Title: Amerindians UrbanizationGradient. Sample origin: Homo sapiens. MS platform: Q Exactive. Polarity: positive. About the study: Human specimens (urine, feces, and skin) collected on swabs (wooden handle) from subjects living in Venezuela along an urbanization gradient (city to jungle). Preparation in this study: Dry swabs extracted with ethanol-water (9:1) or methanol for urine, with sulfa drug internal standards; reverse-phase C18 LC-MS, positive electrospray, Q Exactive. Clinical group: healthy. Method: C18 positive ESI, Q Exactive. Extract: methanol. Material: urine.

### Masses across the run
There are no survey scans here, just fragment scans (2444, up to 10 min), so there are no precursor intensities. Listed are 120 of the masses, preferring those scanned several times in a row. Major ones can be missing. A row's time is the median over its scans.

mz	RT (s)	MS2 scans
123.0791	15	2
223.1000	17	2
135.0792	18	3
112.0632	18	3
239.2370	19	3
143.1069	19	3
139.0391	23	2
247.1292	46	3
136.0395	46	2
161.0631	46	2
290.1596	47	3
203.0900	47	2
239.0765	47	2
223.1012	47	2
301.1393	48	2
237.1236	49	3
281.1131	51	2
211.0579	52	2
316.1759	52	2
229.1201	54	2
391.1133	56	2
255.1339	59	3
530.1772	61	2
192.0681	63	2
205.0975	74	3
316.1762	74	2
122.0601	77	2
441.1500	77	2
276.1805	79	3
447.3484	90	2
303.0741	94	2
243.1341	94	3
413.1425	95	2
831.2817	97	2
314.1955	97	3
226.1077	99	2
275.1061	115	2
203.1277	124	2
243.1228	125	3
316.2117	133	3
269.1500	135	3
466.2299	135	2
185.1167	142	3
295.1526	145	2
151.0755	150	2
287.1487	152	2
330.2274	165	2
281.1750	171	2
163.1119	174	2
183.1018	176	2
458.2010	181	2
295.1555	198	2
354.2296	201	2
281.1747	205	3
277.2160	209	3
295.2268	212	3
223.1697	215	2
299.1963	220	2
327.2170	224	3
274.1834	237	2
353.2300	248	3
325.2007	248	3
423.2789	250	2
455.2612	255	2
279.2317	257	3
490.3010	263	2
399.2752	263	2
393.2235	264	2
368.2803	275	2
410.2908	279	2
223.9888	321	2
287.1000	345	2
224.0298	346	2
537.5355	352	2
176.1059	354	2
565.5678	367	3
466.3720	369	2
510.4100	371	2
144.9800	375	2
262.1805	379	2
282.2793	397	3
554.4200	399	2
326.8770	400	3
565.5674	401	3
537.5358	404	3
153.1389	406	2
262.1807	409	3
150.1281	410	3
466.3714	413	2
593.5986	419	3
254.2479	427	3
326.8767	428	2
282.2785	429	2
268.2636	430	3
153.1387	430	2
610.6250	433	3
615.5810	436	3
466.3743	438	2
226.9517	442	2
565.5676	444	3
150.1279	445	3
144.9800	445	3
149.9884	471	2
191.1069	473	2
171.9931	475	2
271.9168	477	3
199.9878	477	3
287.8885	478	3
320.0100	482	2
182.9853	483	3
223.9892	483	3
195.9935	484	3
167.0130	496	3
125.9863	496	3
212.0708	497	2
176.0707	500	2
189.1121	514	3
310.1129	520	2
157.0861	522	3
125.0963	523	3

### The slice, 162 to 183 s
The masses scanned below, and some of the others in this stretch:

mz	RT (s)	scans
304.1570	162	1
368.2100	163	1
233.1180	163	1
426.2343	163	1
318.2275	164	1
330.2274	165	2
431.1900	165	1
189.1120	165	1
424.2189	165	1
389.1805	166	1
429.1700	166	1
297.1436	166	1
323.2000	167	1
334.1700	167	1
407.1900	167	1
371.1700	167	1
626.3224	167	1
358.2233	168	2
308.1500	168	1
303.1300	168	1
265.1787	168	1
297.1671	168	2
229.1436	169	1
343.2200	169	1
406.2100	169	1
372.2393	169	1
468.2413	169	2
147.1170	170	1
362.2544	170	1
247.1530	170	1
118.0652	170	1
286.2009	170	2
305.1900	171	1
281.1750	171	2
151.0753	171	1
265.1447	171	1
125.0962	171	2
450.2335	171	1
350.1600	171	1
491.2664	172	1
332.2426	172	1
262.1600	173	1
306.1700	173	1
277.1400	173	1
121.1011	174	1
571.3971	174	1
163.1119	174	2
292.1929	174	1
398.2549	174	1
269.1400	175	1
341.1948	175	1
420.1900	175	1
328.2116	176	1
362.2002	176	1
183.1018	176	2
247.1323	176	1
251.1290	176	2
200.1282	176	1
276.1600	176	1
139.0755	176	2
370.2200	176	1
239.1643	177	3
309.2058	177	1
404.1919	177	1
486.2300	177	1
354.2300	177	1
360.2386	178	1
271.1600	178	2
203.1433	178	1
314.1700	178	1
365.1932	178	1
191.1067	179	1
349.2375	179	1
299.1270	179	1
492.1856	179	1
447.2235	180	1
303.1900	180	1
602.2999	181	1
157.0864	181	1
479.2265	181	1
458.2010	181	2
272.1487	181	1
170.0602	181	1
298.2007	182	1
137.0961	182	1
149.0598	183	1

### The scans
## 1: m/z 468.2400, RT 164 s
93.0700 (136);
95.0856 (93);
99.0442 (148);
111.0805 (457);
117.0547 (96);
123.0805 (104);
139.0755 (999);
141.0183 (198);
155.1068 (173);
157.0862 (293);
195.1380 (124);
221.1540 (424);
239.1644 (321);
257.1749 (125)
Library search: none. Tentative formulas, best first: C27H34NO6+ 0.27. Fragments with one fitting formula: 117.0547 C5H9O3+, 95.0856 C7H11+, 93.0700 C7H9+.

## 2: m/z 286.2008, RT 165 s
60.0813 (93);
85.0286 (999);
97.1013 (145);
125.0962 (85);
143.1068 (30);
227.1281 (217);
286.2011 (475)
Composition C15H28NO4+; not identified further. Estimated probability 1.00. Class: Fatty Acyls.
Fragment ions: 60.0813 = C3H10N+ | 85.0286 = C4H5O2+ | 97.1013 = C7H13+ | 125.0962 = C8H13O+ | 227.1281 = C12H19O4+ (loss of C3H9N) | 286.2011 = C15H28NO4+ (precursor)

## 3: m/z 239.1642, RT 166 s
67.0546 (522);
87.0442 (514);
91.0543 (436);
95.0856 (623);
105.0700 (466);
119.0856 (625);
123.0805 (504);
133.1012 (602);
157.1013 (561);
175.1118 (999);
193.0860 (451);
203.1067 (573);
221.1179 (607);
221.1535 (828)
Composition C14H23O3+; not identified further. Estimated probability 1.00.
Fragment ions: 67.0546 = C5H7+ | 87.0442 = C4H7O2+ | 91.0543 = C7H7+ | 95.0856 = C7H11+ | 105.0700 = C8H9+ | 119.0856 = C9H11+ | 123.0805 = C8H11O+ | 133.1012 = C10H13+ | 157.1013 = C12H13+ | 175.1118 = C12H15O+ | 221.1535 = C14H21O2+ (loss of H2O)

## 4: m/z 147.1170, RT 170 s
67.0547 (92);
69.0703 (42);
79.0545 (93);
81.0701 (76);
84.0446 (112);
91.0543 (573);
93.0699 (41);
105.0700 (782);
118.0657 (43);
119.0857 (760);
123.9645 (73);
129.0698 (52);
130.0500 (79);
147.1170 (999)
Composition C11H15+; not identified further. May be an in-source fragment. Estimated probability 1.00.
Fragment ions: 67.0547 = C5H7+ (loss of C6H8) | 69.0703 = C5H9+ (loss of C6H6) | 79.0545 = C6H7+ (loss of C5H8) | 81.0701 = C6H9+ (loss of C5H6) | 91.0543 = C7H7+ (loss of C4H8) | 93.0699 = C7H9+ (loss of C4H6) | 105.0700 = C8H9+ (loss of C3H6) | 119.0857 = C9H11+ (loss of C2H4) | 147.1170 = C11H15+ (precursor)

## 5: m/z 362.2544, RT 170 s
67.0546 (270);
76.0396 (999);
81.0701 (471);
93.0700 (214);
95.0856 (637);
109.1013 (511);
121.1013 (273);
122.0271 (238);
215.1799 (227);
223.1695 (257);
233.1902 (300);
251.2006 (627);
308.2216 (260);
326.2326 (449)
Likely formula C18H35NO6 ([M+H]+, ion C18H36NO6+). Estimated probability 0.97. Class: Carboxylic acids and derivatives.
Possible structures for C18H35NO6 [M+H]+ (probability): 0.16 O=C(O)CNC(=O)CCCCCCCC(O)C(O)CCCCCCO (in silico) | 0.84 other
Fragment ions: 67.0546 = C5H7+ | 76.0396 = C2H6NO2+ | 81.0701 = C6H9+ | 93.0700 = C7H9+ | 95.0856 = C7H11+ | 109.1013 = C8H13+ | 121.1013 = C9H13+ | 215.1799 = C16H23+ | 233.1902 = C16H25O+ | 251.2006 = C16H27O2+ | 308.2216 = C18H30NO3+ (loss of 3 H2O) | 326.2326 = C18H32NO4+ (loss of 2 H2O)

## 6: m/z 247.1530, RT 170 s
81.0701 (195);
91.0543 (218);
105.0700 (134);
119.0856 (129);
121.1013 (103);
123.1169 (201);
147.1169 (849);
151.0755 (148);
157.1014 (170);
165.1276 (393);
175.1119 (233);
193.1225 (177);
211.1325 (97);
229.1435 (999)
Likely formula C12H22O5 ([M+H]+, ion C12H23O5+). Estimated probability 0.98.
Fragment ions: 81.0701 = C6H9+ | 91.0543 = C7H7+ | 105.0700 = C8H9+ | 119.0856 = C9H11+ | 121.1013 = C9H13+ | 123.1169 = C9H15+ | 147.1169 = C11H15+ | 151.0755 = C9H11O2+ | 157.1014 = C12H13+ | 165.1276 = C11H17O+ | 175.1119 = C12H15O+ | 193.1225 = C12H17O2+ (loss of 3 H2O) | 211.1325 = C12H19O3+ (loss of 2 H2O) | 229.1435 = C12H21O4+ (loss of H2O)

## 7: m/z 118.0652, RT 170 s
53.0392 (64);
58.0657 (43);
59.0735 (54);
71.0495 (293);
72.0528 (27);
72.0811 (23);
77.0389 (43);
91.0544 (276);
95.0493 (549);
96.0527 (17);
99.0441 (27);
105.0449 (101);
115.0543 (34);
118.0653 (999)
Composition C8H8N+; not identified further.

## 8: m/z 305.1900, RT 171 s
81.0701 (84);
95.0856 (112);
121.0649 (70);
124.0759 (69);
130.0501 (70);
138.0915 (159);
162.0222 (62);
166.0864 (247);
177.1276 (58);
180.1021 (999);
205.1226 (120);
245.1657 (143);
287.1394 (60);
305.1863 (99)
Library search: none. Formula: undetermined. Fragments with one fitting formula: 130.0501 C5H8NO3+, 95.0856 C7H11+, 81.0701 C6H9+.

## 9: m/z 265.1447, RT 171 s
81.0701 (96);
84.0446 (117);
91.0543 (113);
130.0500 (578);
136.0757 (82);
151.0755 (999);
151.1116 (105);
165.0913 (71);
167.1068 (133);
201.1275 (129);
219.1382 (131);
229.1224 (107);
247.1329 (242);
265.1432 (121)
Tentatively Gamma-CEHC, Cc1c(O)cc2c(c1C)OC(C)(CCC(=O)O)CC2 or a related isomer (C15H20O4, [M+H]+). Estimated probability 0.53.
Possible structures for C15H20O4 [M+H]+ (probability): 0.30 Gamma-CEHC, Cc1c(O)cc2c(c1C)OC(C)(CCC(=O)O)CC2 | 0.09 Cc1cc(O)c(C)c2c1OC(C)(CCC(=O)O)CC2 | 0.61 other
Fragment ions: 81.0701 = C6H9+ | 91.0543 = C7H7+ | 151.0755 = C9H11O2+ | 151.1116 = C10H15O+ | 165.0913 = C10H13O2+ | 167.1068 = C10H15O2+ (loss of C5H6O2) | 201.1275 = C14H17O+ (loss of CH2O2 + H2O) | 219.1382 = C14H19O2+ (loss of CH2O2) | 229.1224 = C15H17O2+ (loss of 2 H2O) | 247.1329 = C15H19O3+ (loss of H2O) | 265.1432 = C15H21O4+ (precursor)

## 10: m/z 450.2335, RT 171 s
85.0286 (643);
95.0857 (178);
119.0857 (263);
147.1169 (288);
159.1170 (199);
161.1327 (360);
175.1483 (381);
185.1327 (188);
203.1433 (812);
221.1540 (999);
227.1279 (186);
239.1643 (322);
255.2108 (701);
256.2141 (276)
Ion formula probably C20H36NO10+. Another ion of the same compound would help confirm this. Estimated probability 0.61.
Fragment ions: 85.0286 = C4H5O2+ | 95.0857 = C7H11+ | 119.0857 = C9H11+ | 147.1169 = C11H15+ | 159.1170 = C12H15+ | 161.1327 = C12H17+ | 175.1483 = C13H19+ | 185.1327 = C14H17+ | 203.1433 = C14H19O+ | 221.1540 = C14H21O2+ | 227.1279 = C12H19O4+ | 239.1643 = C14H23O3+ | 255.2108 = C19H27+

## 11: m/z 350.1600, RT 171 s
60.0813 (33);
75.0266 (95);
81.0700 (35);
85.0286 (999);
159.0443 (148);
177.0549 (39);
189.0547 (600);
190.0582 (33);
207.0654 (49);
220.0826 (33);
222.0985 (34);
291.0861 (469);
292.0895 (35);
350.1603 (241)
Ion formula probably C18H24NO6+. Estimated probability 0.75.
Fragment ions: 85.0286 = C4H5O2+ | 159.0443 = C10H7O2+ | 189.0547 = C11H9O3+ | 207.0654 = C11H11O4+ | 291.0861 = C15H15O6+ (loss of C3H9N) | 350.1603 = C18H24NO6+ (precursor)

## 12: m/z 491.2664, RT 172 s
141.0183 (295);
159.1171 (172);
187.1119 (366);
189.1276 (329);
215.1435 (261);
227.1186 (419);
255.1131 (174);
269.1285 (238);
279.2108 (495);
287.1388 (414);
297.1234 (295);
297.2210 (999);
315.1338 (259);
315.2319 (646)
Ion formula probably C27H39O8+. Estimated probability 0.74.
Fragment ions: 141.0183 = C6H5O4+ | 159.1171 = C12H15+ | 187.1119 = C13H15O+ | 189.1276 = C13H17O+ | 215.1435 = C15H19O+ | 279.2108 = C21H27+ | 297.2210 = C21H29O+ | 315.2319 = C21H31O2+

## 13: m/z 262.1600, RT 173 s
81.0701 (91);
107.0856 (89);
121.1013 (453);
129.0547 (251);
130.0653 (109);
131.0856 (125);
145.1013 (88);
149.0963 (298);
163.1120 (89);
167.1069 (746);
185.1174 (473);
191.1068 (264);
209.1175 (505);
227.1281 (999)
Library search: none. Formula: undetermined. Fragments with one fitting formula: 131.0856 C10H11+, 130.0653 C9H8N+, 81.0701 C6H9+.

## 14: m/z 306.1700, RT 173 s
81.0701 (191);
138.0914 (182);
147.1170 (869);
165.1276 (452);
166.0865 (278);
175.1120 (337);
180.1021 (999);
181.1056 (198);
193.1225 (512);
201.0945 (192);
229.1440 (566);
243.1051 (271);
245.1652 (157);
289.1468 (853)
Ion formula probably C17H24NO4+. A better scan would help confirm this. Estimated probability 0.79.
Fragment ions: 81.0701 = C6H9+ | 138.0914 = C8H12NO+ | 147.1170 = C11H15+ | 165.1276 = C11H17O+ | 166.0865 = C9H12NO2+ | 175.1120 = C12H15O+ | 180.1021 = C10H14NO2+ | 193.1225 = C12H17O2+ | 229.1440 = C12H21O4+ (loss of C5H3N)

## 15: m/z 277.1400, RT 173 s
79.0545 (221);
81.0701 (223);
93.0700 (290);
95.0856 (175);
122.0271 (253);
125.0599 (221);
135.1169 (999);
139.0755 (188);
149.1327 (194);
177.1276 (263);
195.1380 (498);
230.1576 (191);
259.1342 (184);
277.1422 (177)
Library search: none. Formula: undetermined. Fragments with one fitting formula: 149.1327 C11H17+, 135.1169 C10H15+, 95.0856 C7H11+, 93.0700 C7H9+, 81.0701 C6H9+, 79.0545 C6H7+.

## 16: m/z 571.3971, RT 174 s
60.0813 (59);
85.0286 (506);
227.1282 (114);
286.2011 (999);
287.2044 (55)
Composition C30H55N2O8+; not identified further. Estimated probability 0.97. Class: Fatty Acyls.
Fragment ions: 60.0813 = C3H10N+ | 85.0286 = C4H5O2+ | 227.1282 = C12H19O4+ | 286.2011 = C15H28NO4+

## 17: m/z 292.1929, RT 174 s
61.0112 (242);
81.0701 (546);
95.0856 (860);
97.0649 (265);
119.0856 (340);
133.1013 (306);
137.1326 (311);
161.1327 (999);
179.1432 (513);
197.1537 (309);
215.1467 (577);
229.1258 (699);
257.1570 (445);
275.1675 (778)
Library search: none. Tentative formulas, best first: C14H30NO3S+ 0.39. Neutral losses: NH3 to 275.1675, H2O + NH3 to 257.1570. Fragments with one fitting formula: 161.1327 C12H17+, 81.0701 C6H9+.

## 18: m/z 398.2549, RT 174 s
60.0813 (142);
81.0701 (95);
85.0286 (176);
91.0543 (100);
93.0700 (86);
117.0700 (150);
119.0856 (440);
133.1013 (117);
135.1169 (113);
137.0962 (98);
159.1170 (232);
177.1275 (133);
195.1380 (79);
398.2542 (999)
Likely formula C21H35NO6 ([M+H]+, ion C21H36NO6+). Estimated probability 0.76.
Fragment ions: 60.0813 = C3H10N+ | 81.0701 = C6H9+ | 85.0286 = C4H5O2+ | 91.0543 = C7H7+ | 93.0700 = C7H9+ | 117.0700 = C9H9+ | 119.0856 = C9H11+ | 133.1013 = C10H13+ | 135.1169 = C10H15+ | 137.0962 = C9H13O+ | 159.1170 = C12H15+ | 177.1275 = C12H17O+ | 195.1380 = C12H19O2+ | 398.2542 = C21H36NO6+ (precursor)

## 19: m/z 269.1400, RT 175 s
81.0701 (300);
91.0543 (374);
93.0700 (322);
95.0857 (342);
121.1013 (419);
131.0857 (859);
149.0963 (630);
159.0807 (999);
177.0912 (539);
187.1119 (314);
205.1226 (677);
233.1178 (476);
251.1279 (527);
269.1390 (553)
Likely formula C14H20O5 ([M+H]+, ion C14H21O5+). Estimated probability 0.96.
Possible structures for C14H20O5 [M+H]+ (probability): 0.15 CC1CCC2CC(=O)OC3OC4(C)CCC1C23OO4 | 0.05 CC1CCC2C(C)C(=O)OC3OC4CCC1C32OO4 | 0.04 CC1CCC2C(C)C(=O)OC3OC4(C)CC1C32OO4 | 0.76 other
Fragment ions: 81.0701 = C6H9+ | 91.0543 = C7H7+ | 93.0700 = C7H9+ | 95.0857 = C7H11+ | 121.1013 = C9H13+ | 131.0857 = C10H11+ | 149.0963 = C10H13O+ | 159.0807 = C11H11O+ | 177.0912 = C11H13O2+ (loss of C3H8O3) | 187.1119 = C13H15O+ | 205.1226 = C13H17O2+ (loss of CH2O2 + H2O) | 233.1178 = C14H17O3+ (loss of 2 H2O) | 251.1279 = C14H19O4+ (loss of H2O) | 269.1390 = C14H21O5+ (precursor)

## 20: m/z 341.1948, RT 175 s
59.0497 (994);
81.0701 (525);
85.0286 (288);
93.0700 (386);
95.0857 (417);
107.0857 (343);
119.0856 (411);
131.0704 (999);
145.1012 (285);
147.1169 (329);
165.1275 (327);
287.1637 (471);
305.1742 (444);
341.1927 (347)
Composition C18H29O6+; not identified further. A better scan would help confirm this. Estimated probability 0.93.
Fragment ions: 59.0497 = C3H7O+ | 81.0701 = C6H9+ | 85.0286 = C4H5O2+ | 93.0700 = C7H9+ | 95.0857 = C7H11+ | 107.0857 = C8H11+ | 119.0856 = C9H11+ | 131.0704 = C6H11O3+ | 145.1012 = C11H13+ | 147.1169 = C11H15+ | 165.1275 = C11H17O+ | 287.1637 = C18H23O3+ (loss of 3 H2O) | 305.1742 = C18H25O4+ (loss of 2 H2O) | 341.1927 = C18H29O6+ (precursor)

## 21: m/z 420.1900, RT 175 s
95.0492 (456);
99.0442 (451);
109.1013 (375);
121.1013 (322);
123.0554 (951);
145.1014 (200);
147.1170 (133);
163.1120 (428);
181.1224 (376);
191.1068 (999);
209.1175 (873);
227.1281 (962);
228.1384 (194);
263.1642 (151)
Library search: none. Formula: undetermined. Fragments with one fitting formula: 147.1170 C11H15+, 145.1014 C11H13+, 121.1013 C9H13+, 109.1013 C8H13+.

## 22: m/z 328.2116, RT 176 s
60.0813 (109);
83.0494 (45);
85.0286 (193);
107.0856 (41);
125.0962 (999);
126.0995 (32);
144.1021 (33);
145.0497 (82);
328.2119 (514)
Ion formula probably C17H30NO5+. Estimated probability 0.66.
Fragment ions: 60.0813 = C3H10N+ | 83.0494 = C5H7O+ | 85.0286 = C4H5O2+ | 107.0856 = C8H11+ | 125.0962 = C8H13O+ | 145.0497 = C6H9O4+ | 328.2119 = C17H30NO5+ (precursor)

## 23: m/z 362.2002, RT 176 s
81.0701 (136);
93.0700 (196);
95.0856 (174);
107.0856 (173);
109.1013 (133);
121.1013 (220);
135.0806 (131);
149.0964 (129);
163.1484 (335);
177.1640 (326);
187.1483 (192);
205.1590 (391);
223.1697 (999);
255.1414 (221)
Likely formula C17H31NO5S ([M+H]+, ion C17H32NO5S+). Estimated probability 0.90.
Fragment ions: 81.0701 = C6H9+ | 93.0700 = C7H9+ | 95.0856 = C7H11+ | 107.0856 = C8H11+ | 109.1013 = C8H13+ | 121.1013 = C9H13+ | 135.0806 = C9H11O+ | 149.0964 = C10H13O+ | 163.1484 = C12H19+ | 177.1640 = C13H21+ | 187.1483 = C14H19+ | 205.1590 = C14H21O+ | 223.1697 = C14H23O2+ | 255.1414 = C14H23O2S+

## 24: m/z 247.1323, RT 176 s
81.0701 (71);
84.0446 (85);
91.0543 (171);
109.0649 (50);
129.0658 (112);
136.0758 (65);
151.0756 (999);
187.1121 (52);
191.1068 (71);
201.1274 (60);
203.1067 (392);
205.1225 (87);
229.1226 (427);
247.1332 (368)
Elutes with scan 9, and together they fit one molecule, C15H20O4, as [M+H]+ there and [M+H-H2O]+ here. So this ion is probably C15H19O3+.
Fragment ions: 81.0701 = C6H9+ | 91.0543 = C7H7+ | 109.0649 = C7H9O+ | 151.0756 = C9H11O2+ (loss of C6H8O) | 187.1121 = C13H15O+ (loss of C2H4O2) | 191.1068 = C12H15O2+ (loss of C3H4O) | 201.1274 = C14H17O+ (loss of CH2O2) | 203.1067 = C13H15O2+ (loss of C2H4O) | 205.1225 = C13H17O2+ (loss of C2H2O) | 229.1226 = C15H17O2+ (loss of H2O) | 247.1332 = C15H19O3+ (precursor)

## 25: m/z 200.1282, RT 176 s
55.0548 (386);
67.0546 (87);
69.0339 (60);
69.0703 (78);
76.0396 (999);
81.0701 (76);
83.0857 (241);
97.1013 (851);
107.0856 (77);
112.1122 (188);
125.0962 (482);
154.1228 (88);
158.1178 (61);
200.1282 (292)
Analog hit: 3-hydroxynonanoyl glycine | CCCCCCC(O)CC(=O)NCC(=O)O | [M+H-H2O]+ | delta -14.0157 | -CH2. That gives C10H18NO3+. The formula is firmer than the structure.
Fragment ions: 55.0548 = C4H7+ | 67.0546 = C5H7+ | 69.0339 = C4H5O+ | 69.0703 = C5H9+ | 76.0396 = C2H6NO2+ | 81.0701 = C6H9+ | 83.0857 = C6H11+ | 97.1013 = C7H13+ | 107.0856 = C8H11+ (loss of C2H7NO3) | 125.0962 = C8H13O+ (loss of C2H5NO2) | 154.1228 = C9H16NO+ (loss of CH2O2) | 200.1282 = C10H18NO3+ (precursor)

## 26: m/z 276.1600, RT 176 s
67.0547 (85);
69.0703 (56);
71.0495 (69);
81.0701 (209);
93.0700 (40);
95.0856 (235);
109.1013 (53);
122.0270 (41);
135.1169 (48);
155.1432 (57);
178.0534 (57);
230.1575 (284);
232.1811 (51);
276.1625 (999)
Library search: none. Formula: undetermined. Fragments with one fitting formula: 135.1169 C10H15+, 109.1013 C8H13+, 95.0856 C7H11+, 93.0700 C7H9+, 81.0701 C6H9+, 71.0495 C4H7O+, 69.0703 C5H9+, 67.0547 C5H7+.

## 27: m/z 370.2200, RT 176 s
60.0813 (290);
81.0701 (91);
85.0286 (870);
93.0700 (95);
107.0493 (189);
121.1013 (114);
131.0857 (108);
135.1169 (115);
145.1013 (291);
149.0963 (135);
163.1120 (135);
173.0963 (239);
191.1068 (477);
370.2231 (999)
Tentatively the lipid CAR 12:3;O2 (C19H31NO6, [M+H]+). Estimated probability 0.51.
Fragment ions: 60.0813 = C3H10N+ | 81.0701 = C6H9+ | 85.0286 = C4H5O2+ | 93.0700 = C7H9+ | 107.0493 = C7H7O+ | 121.1013 = C9H13+ | 131.0857 = C10H11+ | 135.1169 = C10H15+ | 145.1013 = C11H13+ | 149.0963 = C10H13O+ | 163.1120 = C11H15O+ | 173.0963 = C12H13O+ | 191.1068 = C12H15O2+ | 370.2231 = C19H32NO6+ (precursor)

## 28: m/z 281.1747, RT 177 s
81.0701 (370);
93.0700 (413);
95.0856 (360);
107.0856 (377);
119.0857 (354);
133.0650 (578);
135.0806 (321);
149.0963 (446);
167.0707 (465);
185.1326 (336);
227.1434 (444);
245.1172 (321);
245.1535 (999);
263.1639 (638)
Tentatively CC1CCCC=CC2CC(O)CC2C(O)C=CC(=O)O1 (C16H24O4, [M+H]+). Estimated probability 0.55.
Possible structures for C16H24O4 [M+H]+ (probability): 0.55 CC1CCCC=CC2CC(O)CC2C(O)C=CC(=O)O1 | 0.45 other
Fragment ions: 81.0701 = C6H9+ | 93.0700 = C7H9+ | 95.0856 = C7H11+ | 107.0856 = C8H11+ | 119.0857 = C9H11+ | 133.0650 = C9H9O+ | 135.0806 = C9H11O+ | 149.0963 = C10H13O+ | 167.0707 = C9H11O3+ | 185.1326 = C14H17+ | 227.1434 = C16H19O+ (loss of 3 H2O) | 245.1535 = C16H21O2+ (loss of 2 H2O) | 263.1639 = C16H23O3+ (loss of H2O)

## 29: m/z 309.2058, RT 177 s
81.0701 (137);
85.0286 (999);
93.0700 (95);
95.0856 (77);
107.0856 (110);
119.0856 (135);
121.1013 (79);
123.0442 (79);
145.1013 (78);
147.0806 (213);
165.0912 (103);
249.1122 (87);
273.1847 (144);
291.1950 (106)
Composition C18H29O4+; not identified further. Estimated probability 0.98.
Fragment ions: 81.0701 = C6H9+ | 85.0286 = C4H5O2+ | 93.0700 = C7H9+ | 95.0856 = C7H11+ | 107.0856 = C8H11+ | 119.0856 = C9H11+ | 121.1013 = C9H13+ | 123.0442 = C7H7O2+ | 145.1013 = C11H13+ | 147.0806 = C10H11O+ | 165.0912 = C10H13O2+ | 273.1847 = C18H25O2+ (loss of 2 H2O) | 291.1950 = C18H27O3+ (loss of H2O)

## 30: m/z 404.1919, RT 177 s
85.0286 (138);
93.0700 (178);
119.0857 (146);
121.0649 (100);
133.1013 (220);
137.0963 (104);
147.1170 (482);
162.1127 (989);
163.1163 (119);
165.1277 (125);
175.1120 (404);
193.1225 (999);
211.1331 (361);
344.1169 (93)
Composition C18H30NO9+; not identified further. Estimated probability 0.99.
Fragment ions: 85.0286 = C4H5O2+ | 93.0700 = C7H9+ | 119.0857 = C9H11+ | 121.0649 = C8H9O+ | 133.1013 = C10H13+ | 137.0963 = C9H13O+ | 147.1170 = C11H15+ | 162.1127 = C7H16NO3+ | 165.1277 = C11H17O+ | 175.1120 = C12H15O+ | 193.1225 = C12H17O2+ | 211.1331 = C12H19O3+

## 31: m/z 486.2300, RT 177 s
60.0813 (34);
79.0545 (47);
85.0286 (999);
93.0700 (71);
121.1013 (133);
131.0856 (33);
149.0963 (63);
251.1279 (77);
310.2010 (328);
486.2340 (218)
Likely formula C23H35NO10 ([M+H]+, ion C23H36NO10+). Estimated probability 0.93. Class: Fatty Acyls.
Fragment ions: 79.0545 = C6H7+ | 85.0286 = C4H5O2+ | 93.0700 = C7H9+ | 121.1013 = C9H13+ | 149.0963 = C10H13O+ | 251.1279 = C14H19O4+ | 310.2010 = C17H28NO4+ | 486.2340 = C23H36NO10+ (precursor)

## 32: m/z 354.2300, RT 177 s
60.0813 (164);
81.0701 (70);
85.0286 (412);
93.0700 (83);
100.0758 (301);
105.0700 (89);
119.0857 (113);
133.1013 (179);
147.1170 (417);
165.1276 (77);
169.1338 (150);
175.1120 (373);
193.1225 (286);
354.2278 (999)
Likely formula C19H31NO5 ([M+H]+, ion C19H32NO5+). Estimated probability 0.80. Class: Fatty Acyls.
Possible structures for C19H31NO5 [M+H]+ (probability): 0.16 CCC=CCC1C(=O)CCC1CC(=O)OC(CC(=O)[O-])C[N+](C)(C)C (in silico) | 0.84 other
Fragment ions: 60.0813 = C3H10N+ | 81.0701 = C6H9+ | 85.0286 = C4H5O2+ | 93.0700 = C7H9+ | 100.0758 = C5H10NO+ | 105.0700 = C8H9+ | 119.0857 = C9H11+ | 133.1013 = C10H13+ | 147.1170 = C11H15+ | 165.1276 = C11H17O+ | 175.1120 = C12H15O+ | 193.1225 = C12H17O2+ | 354.2278 = C19H32NO5+ (precursor)

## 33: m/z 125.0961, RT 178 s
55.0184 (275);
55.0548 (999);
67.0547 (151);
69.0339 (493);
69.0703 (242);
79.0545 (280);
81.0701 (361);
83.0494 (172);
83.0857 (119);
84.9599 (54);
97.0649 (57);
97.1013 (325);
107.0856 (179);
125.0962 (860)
Composition C8H13O+; not identified further. Estimated probability 1.00.
Fragment ions: 55.0184 = C3H3O+ (loss of C5H10) | 55.0548 = C4H7+ (loss of C4H6O) | 67.0547 = C5H7+ (loss of C3H6O) | 69.0339 = C4H5O+ (loss of C4H8) | 69.0703 = C5H9+ (loss of C3H4O) | 79.0545 = C6H7+ (loss of C2H6O) | 81.0701 = C6H9+ (loss of C2H4O) | 83.0494 = C5H7O+ (loss of C3H6) | 83.0857 = C6H11+ (loss of C2H2O) | 97.0649 = C6H9O+ (loss of C2H4) | 97.1013 = C7H13+ (loss of CO) | 107.0856 = C8H11+ (loss of H2O) | 125.0962 = C8H13O+ (precursor)

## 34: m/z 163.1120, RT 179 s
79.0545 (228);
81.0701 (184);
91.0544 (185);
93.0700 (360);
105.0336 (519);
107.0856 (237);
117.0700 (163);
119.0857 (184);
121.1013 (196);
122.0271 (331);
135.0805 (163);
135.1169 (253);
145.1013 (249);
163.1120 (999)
Composition C11H15O+; not identified further. Estimated probability 1.00.
Fragment ions: 79.0545 = C6H7+ (loss of C5H8O) | 81.0701 = C6H9+ (loss of C5H6O) | 91.0544 = C7H7+ (loss of C4H8O) | 93.0700 = C7H9+ (loss of C4H6O) | 105.0336 = C7H5O+ (loss of C4H10) | 107.0856 = C8H11+ (loss of C3H4O) | 117.0700 = C9H9+ (loss of C2H6O) | 119.0857 = C9H11+ (loss of C2H4O) | 121.1013 = C9H13+ (loss of C2H2O) | 135.0805 = C9H11O+ (loss of C2H4) | 135.1169 = C10H15+ (loss of CO) | 145.1013 = C11H13+ (loss of H2O) | 163.1120 = C11H15O+ (precursor)

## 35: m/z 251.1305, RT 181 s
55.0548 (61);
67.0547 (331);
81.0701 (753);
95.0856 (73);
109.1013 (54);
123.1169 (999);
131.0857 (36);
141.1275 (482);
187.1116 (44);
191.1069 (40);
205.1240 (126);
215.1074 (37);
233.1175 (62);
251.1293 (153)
Ion formula probably C14H19O4+. Estimated probability 0.80.
Fragment ions: 55.0548 = C4H7+ | 67.0547 = C5H7+ | 81.0701 = C6H9+ | 95.0856 = C7H11+ | 109.1013 = C8H13+ | 123.1169 = C9H15+ | 187.1116 = C13H15O+ (loss of CH2O2 + H2O) | 191.1069 = C12H15O2+ (loss of C2H4O2) | 233.1175 = C14H17O3+ (loss of H2O) | 251.1293 = C14H19O4+ (precursor)

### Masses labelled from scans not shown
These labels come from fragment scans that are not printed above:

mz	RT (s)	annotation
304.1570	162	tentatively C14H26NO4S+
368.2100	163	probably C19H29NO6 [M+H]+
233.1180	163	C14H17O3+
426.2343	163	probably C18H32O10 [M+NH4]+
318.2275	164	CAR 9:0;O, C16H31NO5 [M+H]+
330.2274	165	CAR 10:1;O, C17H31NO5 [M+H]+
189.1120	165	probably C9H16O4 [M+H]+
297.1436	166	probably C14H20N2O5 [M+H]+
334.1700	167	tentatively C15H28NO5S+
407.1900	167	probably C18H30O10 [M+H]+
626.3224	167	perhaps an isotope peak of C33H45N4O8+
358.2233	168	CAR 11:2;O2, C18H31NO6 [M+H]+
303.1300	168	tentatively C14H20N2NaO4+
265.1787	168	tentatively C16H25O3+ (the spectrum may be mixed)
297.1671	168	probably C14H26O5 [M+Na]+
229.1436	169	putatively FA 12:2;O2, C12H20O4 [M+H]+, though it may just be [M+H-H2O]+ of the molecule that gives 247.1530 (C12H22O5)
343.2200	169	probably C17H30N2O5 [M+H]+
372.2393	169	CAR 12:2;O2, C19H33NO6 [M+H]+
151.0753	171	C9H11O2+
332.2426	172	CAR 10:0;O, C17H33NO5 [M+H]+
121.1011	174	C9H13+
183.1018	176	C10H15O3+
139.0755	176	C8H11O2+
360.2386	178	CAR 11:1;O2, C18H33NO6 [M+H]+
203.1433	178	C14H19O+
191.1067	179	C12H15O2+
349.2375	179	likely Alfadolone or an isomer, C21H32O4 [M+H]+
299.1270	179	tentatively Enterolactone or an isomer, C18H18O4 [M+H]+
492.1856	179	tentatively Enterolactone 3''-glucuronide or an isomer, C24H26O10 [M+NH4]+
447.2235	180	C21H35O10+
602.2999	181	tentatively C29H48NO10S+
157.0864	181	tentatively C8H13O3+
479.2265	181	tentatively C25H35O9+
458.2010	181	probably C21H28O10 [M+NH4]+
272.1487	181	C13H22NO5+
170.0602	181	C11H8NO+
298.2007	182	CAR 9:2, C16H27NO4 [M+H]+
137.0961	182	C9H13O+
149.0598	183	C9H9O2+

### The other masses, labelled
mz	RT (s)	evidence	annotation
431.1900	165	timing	probably [M+Na]+ of the molecule that gives 426.2343 (C18H32O10)
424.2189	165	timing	probably [M+NH4]+ of the molecule that gives 407.1900 (C18H30O10)
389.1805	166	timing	probably [M+H-H2O]+ of the molecule that gives 407.1900 (C18H30O10)
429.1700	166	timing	probably [M+Na]+ of the molecule that gives 407.1900 (C18H30O10)
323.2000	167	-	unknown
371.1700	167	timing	probably [M+H-2H2O]+ of the molecule that gives 407.1900 (C18H30O10)
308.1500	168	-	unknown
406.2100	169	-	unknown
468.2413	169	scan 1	unknown
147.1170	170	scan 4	C11H15+
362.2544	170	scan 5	probably C18H35NO6 [M+H]+
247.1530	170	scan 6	probably C12H22O5 [M+H]+
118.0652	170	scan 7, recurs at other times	probably C8H8N+ (perhaps background, or a peak's tail)
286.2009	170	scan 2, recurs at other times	C15H28NO4+ (perhaps background, or a peak's tail)
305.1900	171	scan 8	unknown
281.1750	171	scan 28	tentatively CC1CCCC=CC2CC(O)CC2C(O)C=CC(=O)O1, C16H24O4 [M+H]+
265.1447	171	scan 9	tentatively Gamma-CEHC or an isomer, C15H20O4 [M+H]+
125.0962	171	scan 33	C8H13O+
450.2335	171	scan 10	tentatively C20H36NO10+
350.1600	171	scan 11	tentatively C18H24NO6+
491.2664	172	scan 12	tentatively C27H39O8+
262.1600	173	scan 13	unknown
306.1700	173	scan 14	tentatively C17H24NO4+
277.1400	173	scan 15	unknown
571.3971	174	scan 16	C30H55N2O8+
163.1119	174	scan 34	C11H15O+
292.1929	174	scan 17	unknown
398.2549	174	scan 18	probably C21H35NO6 [M+H]+
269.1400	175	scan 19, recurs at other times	probably C14H20O5 [M+H]+ (perhaps background, or a peak's tail)
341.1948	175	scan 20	probably C18H29O6+
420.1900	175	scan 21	unknown
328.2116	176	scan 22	tentatively C17H30NO5+
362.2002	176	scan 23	probably C17H31NO5S [M+H]+
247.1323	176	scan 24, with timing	probably [M+H-H2O]+ of the molecule that gives 265.1447 (tentatively Gamma-CEHC or an isomer)
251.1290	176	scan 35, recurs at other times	tentatively C14H19O4+ (perhaps background, or a peak's tail)
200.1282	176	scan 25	C10H18NO3+
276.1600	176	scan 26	unknown
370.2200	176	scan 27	tentatively CAR 12:3;O2, C19H31NO6 [M+H]+
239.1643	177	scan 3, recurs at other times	C14H23O3+ (perhaps background, or a peak's tail)
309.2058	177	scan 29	C18H29O4+
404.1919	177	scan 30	C18H30NO9+
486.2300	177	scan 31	probably C23H35NO10 [M+H]+
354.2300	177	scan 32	probably C19H31NO5 [M+H]+
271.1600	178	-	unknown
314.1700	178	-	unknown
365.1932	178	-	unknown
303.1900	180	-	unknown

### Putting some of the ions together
- At 163 s, 2 masses probably come from one molecule, C18H32O10: 426.2343 [M+NH4]+ and 431.1900 [M+Na]+.
- At 167 s, 5 masses probably come from one molecule, C18H30O10: 407.1900 [M+H]+, 429.1700 [M+Na]+, 424.2189 [M+NH4]+, 389.1805 [M+H-H2O]+ and 371.1700 [M+H-2H2O]+.
- At 171 s, 2 masses probably come from one molecule, tentatively Gamma-CEHC or an isomer (C15H20O4): 265.1447 [M+H]+ and 247.1323 [M+H-H2O]+.